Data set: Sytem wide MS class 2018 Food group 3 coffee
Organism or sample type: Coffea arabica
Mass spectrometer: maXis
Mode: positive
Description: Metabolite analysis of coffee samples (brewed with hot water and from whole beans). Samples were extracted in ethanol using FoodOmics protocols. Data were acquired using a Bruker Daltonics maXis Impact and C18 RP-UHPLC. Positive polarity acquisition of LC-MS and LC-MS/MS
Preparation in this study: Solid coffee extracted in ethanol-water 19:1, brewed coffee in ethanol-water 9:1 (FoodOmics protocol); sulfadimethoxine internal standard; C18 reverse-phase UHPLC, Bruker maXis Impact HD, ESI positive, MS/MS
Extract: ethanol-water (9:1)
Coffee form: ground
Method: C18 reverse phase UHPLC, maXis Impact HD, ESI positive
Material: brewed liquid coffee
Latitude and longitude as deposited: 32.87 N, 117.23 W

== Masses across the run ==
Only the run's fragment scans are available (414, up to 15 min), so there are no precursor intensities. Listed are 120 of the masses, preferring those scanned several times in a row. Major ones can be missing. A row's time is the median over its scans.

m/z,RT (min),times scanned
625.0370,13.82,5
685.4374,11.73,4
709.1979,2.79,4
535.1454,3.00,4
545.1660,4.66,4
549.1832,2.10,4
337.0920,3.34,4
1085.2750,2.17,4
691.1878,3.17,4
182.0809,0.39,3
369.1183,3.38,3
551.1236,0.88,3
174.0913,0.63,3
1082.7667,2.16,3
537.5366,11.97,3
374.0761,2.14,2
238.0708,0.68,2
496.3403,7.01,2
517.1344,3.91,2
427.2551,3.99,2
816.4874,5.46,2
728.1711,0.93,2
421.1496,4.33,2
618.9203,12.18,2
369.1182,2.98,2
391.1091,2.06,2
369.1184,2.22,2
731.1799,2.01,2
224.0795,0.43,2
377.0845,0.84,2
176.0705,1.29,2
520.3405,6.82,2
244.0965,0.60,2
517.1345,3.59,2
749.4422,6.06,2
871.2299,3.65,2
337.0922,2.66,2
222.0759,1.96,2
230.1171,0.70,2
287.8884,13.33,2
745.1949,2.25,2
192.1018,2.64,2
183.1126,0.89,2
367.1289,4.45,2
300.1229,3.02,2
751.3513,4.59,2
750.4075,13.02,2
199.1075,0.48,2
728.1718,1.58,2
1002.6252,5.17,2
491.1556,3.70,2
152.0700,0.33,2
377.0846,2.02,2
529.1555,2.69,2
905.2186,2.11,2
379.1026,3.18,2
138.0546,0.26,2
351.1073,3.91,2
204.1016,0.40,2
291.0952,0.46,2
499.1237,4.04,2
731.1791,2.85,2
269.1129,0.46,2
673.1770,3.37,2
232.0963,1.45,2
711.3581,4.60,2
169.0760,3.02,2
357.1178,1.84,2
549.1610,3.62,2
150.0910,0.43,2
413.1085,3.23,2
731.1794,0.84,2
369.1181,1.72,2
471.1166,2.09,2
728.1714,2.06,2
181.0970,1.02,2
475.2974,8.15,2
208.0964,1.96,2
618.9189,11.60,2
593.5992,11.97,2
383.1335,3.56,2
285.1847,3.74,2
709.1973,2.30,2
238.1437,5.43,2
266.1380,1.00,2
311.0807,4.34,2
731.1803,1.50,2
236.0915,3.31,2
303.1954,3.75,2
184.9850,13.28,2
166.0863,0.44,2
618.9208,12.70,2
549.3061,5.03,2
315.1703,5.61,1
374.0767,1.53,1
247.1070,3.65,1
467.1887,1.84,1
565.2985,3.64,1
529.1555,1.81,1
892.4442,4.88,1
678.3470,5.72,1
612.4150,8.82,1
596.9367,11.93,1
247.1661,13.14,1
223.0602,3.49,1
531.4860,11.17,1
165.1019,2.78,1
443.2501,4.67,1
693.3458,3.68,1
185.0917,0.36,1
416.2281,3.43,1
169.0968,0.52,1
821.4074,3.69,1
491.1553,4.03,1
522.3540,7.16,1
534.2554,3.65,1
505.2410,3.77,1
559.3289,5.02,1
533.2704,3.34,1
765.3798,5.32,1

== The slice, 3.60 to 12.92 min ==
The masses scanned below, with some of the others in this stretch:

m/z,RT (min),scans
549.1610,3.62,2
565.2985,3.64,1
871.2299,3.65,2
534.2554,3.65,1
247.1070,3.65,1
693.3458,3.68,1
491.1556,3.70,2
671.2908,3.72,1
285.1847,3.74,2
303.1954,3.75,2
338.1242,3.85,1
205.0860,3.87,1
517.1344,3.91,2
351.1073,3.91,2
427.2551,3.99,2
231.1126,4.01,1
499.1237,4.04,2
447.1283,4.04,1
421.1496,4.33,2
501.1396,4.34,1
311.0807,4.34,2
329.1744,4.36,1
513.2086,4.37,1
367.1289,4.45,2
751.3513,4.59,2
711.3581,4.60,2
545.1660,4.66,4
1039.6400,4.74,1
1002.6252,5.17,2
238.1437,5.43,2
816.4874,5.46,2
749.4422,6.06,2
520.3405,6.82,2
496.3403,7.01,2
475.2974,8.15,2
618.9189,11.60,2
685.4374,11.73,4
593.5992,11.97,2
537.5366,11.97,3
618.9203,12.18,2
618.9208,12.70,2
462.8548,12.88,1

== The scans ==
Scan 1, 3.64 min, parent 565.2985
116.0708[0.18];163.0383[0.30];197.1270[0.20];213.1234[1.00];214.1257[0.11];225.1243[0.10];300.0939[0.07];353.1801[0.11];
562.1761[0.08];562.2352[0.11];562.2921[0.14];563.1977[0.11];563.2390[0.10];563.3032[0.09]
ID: Ion C26H41N6O8+, likely [M+H]+ of C26H40N6O8; structure open. Likely class: Polypeptides.
Ranked candidates for C26H40N6O8 [M+H]+:
CCC(C)C(NC(=O)C1CCC(=O)N1)C(=O)NC(CCC(N)=O)C(=O)N1CCCC1C(=O)N1CCCC1C(=O)O (in silico) 6%
CC(C)CC(NC(=O)C1CCC(=O)N1)C(=O)NC(CCC(N)=O)C(=O)N1CCCC1C(=O)N1CCCC1C(=O)O (in silico) 4%
other 90%
Assigned peaks:
116.0708 C5H10NO2+
213.1234 C10H17N2O3+
225.1243 C11H17N2O3+
300.0939 C10H14N5O6+
353.1801 C16H25N4O5+

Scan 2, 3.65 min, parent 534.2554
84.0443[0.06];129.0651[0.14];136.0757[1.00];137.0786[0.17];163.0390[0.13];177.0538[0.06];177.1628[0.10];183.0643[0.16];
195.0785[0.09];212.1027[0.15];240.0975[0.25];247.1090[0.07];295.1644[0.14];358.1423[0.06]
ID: Ion C25H36N5O8+, likely [M+H]+ of C25H35N5O8; structure open. Likely class: Polypeptides.
Ranked candidates for C25H35N5O8 [M+H]+:
CC(C)CC(NC(=O)C(Cc1ccc(O)cc1)NC(=O)C(CCC(N)=O)NC(=O)C1CCC(=O)N1)C(=O)O (in silico) 8%
CCC(C)C(NC(=O)C(Cc1ccc(O)cc1)NC(=O)C(CCC(N)=O)NC(=O)C1CCC(=O)N1)C(=O)O (in silico) 4%
other 88%
Assigned peaks:
84.0443 C4H6NO+
129.0651 C5H9N2O2+
136.0757 C8H10NO+
177.0538 C10H9O3+
177.1628 C13H21+
183.0643 C9H11O4+
212.1027 C9H14N3O3+
240.0975 C10H14N3O4+
295.1644 C15H23N2O4+
358.1423 C23H20NO3+

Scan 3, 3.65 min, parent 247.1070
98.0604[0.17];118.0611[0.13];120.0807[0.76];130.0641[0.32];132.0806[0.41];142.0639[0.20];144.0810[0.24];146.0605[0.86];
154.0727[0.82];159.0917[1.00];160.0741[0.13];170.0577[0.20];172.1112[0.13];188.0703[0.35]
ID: C13H14N2O3, [M+H]+: N-Acetyltryptophan or an isomer (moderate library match). c1[nH]c2ccccc2c1CC(N=C(C)O)C(=O)O. Compound class: Carboxylic acids and derivatives.
Assigned peaks:
130.0641 C9H8N+
132.0806 C9H10N+
142.0639 C10H8N+
144.0810 C10H10N+
146.0605 C9H8NO+
159.0917 C10H11N2+
188.0703 C11H10NO2+

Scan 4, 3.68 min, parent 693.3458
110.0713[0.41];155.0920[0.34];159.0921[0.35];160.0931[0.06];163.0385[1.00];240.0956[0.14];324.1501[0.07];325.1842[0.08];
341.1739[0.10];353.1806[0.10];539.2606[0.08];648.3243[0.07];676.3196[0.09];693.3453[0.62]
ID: Ion C33H45N10O7+, likely [M+H]+ of C33H44N10O7; structure open. Likely class: Polypeptides.
Assigned peaks:
110.0713 C5H8N3+
155.0920 C6H11N4O+
159.0921 C10H11N2+
539.2606 C27H35N6O6+
648.3243 C32H42N9O6+
676.3196 C33H42N9O7+
693.3453 C33H45N10O7+ (precursor)

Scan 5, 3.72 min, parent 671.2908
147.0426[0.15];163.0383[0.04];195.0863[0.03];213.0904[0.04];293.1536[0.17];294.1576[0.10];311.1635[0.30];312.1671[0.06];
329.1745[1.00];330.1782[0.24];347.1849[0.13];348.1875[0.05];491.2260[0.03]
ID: Ion C32H47O15+, likely [M+H]+ of C32H46O15; structure open.
Assigned peaks:
213.0904 C14H13O2+
293.1536 C20H21O2+
311.1635 C20H23O3+
329.1745 C20H25O4+
347.1849 C20H27O5+

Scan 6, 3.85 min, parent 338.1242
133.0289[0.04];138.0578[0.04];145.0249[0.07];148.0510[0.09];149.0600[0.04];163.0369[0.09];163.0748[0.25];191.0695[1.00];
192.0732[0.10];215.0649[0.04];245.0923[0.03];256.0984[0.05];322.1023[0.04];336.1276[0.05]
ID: The ion is C16H20NO7+.
Assigned peaks:
133.0289 C8H5O2+
149.0600 C9H9O2+
163.0748 C10H11O2+
191.0695 C11H11O3+

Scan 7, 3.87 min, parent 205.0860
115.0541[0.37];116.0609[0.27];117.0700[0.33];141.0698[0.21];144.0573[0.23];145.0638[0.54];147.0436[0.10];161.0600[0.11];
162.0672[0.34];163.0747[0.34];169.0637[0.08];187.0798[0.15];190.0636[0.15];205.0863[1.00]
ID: The ion is C12H13O3+.
Assigned peaks:
115.0541 C9H7+
116.0609 C9H8+•
117.0700 C9H9+
141.0698 C11H9+
144.0573 C10H8O+•
145.0638 C10H9O+
147.0436 C9H7O2+
161.0600 C10H9O2+
162.0672 C10H10O2+•
163.0747 C10H11O2+
169.0637 C12H9O+
205.0863 C12H13O3+ (precursor)

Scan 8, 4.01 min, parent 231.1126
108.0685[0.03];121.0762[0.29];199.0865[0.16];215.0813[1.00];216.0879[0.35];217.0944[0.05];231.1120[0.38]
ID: Ion C13H15N2O2+, likely [M+H]+ of C13H14N2O2; structure open.
Ranked candidates for C13H14N2O2 [M+H]+:
2-methoxy-4-[(E)-2-(5-methyl-1H-pyrazol-3-yl)ethenyl]phenol, COc1cc(C=Cc2cc(C)[nH]n2)ccc1O 8%
3-methoxy-4-[(E)-2-(5-methyl-1H-pyrazol-3-yl)ethenyl]phenol, COc1cc(O)ccc1C=Cc1cc(C)[nH]n1 5%
2-methoxy-5-[2-(5-methyl-1H-pyrazol-3-yl)ethenyl]phenol, COc1ccc(C=Cc2cc(C)[nH]n2)cc1O 4%
other 83%
Assigned peaks:
121.0762 C7H9N2+
199.0865 C12H11N2O+
215.0813 C12H11N2O2+
216.0879 C12H12N2O2+•
231.1120 C13H15N2O2+ (precursor)

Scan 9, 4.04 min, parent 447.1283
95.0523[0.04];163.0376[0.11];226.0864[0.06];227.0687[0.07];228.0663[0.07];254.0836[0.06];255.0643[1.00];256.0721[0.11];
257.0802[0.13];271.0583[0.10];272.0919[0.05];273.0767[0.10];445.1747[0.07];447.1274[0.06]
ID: Ion formula probably C22H23O10+.
Assigned peaks:
227.0687 C14H11O3+
255.0643 C15H11O4+
256.0721 C15H12O4+•
257.0802 C15H13O4+
271.0583 C15H11O5+
273.0767 C15H13O5+
447.1274 C22H23O10+ (precursor)

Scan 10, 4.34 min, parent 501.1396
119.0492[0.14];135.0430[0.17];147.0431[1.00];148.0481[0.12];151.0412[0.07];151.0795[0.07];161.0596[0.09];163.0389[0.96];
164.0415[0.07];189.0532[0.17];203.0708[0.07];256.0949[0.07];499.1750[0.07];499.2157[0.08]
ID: Ion C25H25O11+, likely [M+H]+ of C25H24O11; structure open. Likely class: Organooxygen compounds.
Ranked candidates for C25H24O11 [M+H]+:
O=C(C=Cc1ccc(O)c(O)c1)OC1CC(O)(C(=O)O)CC(O)C1OC(=O)C=Cc1ccc(O)cc1 6%
O=C(C=Cc1cccc(O)c1)OC1CC(O)(C(=O)O)CC(O)C1OC(=O)C=Cc1ccc(O)c(O)c1 6%
other 88%
Assigned peaks:
119.0492 C8H7O+
135.0430 C8H7O2+
147.0431 C9H7O2+
161.0596 C10H9O2+
189.0532 C11H9O3+
203.0708 C12H11O3+

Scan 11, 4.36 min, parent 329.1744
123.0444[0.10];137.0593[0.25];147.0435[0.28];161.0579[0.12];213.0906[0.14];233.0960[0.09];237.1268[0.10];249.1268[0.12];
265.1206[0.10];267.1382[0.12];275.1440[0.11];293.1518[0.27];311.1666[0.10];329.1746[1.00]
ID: The ion is C20H25O4+.
Assigned peaks:
123.0444 C7H7O2+
137.0593 C8H9O2+
147.0435 C9H7O2+
213.0906 C14H13O2+
233.0960 C17H13O+
237.1268 C17H17O+
249.1268 C18H17O+
265.1206 C18H17O2+
267.1382 C18H19O2+
275.1440 C20H19O+
293.1518 C20H21O2+
329.1746 C20H25O4+ (precursor)

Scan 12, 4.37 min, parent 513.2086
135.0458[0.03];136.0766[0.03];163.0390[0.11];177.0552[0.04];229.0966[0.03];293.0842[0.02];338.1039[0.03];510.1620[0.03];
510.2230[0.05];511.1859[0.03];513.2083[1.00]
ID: Ion formula probably C26H34NaO9+. This scan alone may not settle the call.

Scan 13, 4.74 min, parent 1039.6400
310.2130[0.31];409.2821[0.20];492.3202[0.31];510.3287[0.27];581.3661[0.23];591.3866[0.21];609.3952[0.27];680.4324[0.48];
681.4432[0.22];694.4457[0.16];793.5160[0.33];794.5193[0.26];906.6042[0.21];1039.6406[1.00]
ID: Ion formula probably C49H87N10O14+.
Assigned peaks:
310.2130 C16H28N3O3+
1039.6406 C49H87N10O14+ (precursor)

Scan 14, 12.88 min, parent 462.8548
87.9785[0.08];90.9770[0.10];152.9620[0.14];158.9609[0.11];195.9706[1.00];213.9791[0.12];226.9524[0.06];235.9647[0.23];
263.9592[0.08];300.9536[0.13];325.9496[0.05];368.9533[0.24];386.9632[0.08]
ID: Reads as inorganic or metal-containing ion.

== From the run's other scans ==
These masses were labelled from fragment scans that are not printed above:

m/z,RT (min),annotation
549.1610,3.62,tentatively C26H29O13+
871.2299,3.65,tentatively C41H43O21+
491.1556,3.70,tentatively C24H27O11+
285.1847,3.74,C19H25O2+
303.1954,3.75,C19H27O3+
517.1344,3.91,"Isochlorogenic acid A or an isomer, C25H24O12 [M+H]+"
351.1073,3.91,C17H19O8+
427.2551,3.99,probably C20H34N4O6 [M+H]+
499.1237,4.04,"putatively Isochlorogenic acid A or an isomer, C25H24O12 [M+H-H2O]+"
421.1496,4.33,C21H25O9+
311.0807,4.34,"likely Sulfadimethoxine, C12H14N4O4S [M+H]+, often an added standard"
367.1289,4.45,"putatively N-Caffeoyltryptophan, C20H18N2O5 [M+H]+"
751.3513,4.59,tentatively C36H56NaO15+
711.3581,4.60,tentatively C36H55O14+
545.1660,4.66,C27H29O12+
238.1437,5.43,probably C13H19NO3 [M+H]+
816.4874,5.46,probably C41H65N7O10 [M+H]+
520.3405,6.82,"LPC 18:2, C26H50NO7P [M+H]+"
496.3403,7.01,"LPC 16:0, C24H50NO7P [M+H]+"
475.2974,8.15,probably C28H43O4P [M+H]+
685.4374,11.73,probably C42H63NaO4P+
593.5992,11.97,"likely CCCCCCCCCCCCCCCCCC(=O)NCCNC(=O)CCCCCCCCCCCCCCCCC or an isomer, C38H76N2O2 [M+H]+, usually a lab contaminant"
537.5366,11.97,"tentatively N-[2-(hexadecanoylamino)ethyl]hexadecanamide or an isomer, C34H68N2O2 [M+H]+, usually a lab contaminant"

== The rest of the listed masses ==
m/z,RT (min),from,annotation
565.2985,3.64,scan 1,probably C26H40N6O8 [M+H]+
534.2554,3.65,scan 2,probably C25H35N5O8 [M+H]+
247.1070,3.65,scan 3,"tentatively N-Acetyltryptophan or an isomer, C13H14N2O3 [M+H]+"
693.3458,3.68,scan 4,probably C33H44N10O7 [M+H]+
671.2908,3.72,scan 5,probably C32H46O15 [M+H]+
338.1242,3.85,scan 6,C16H20NO7+
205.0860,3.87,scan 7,C12H13O3+
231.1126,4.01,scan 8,probably C13H14N2O2 [M+H]+
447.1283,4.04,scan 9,tentatively C22H23O10+
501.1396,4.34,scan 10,probably C25H24O11 [M+H]+
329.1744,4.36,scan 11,C20H25O4+
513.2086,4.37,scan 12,tentatively C26H34NaO9+
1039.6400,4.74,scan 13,tentatively C49H87N10O14+
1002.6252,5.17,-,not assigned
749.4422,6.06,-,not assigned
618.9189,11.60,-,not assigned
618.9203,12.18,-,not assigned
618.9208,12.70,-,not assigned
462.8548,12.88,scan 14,probably an inorganic or metal-containing ion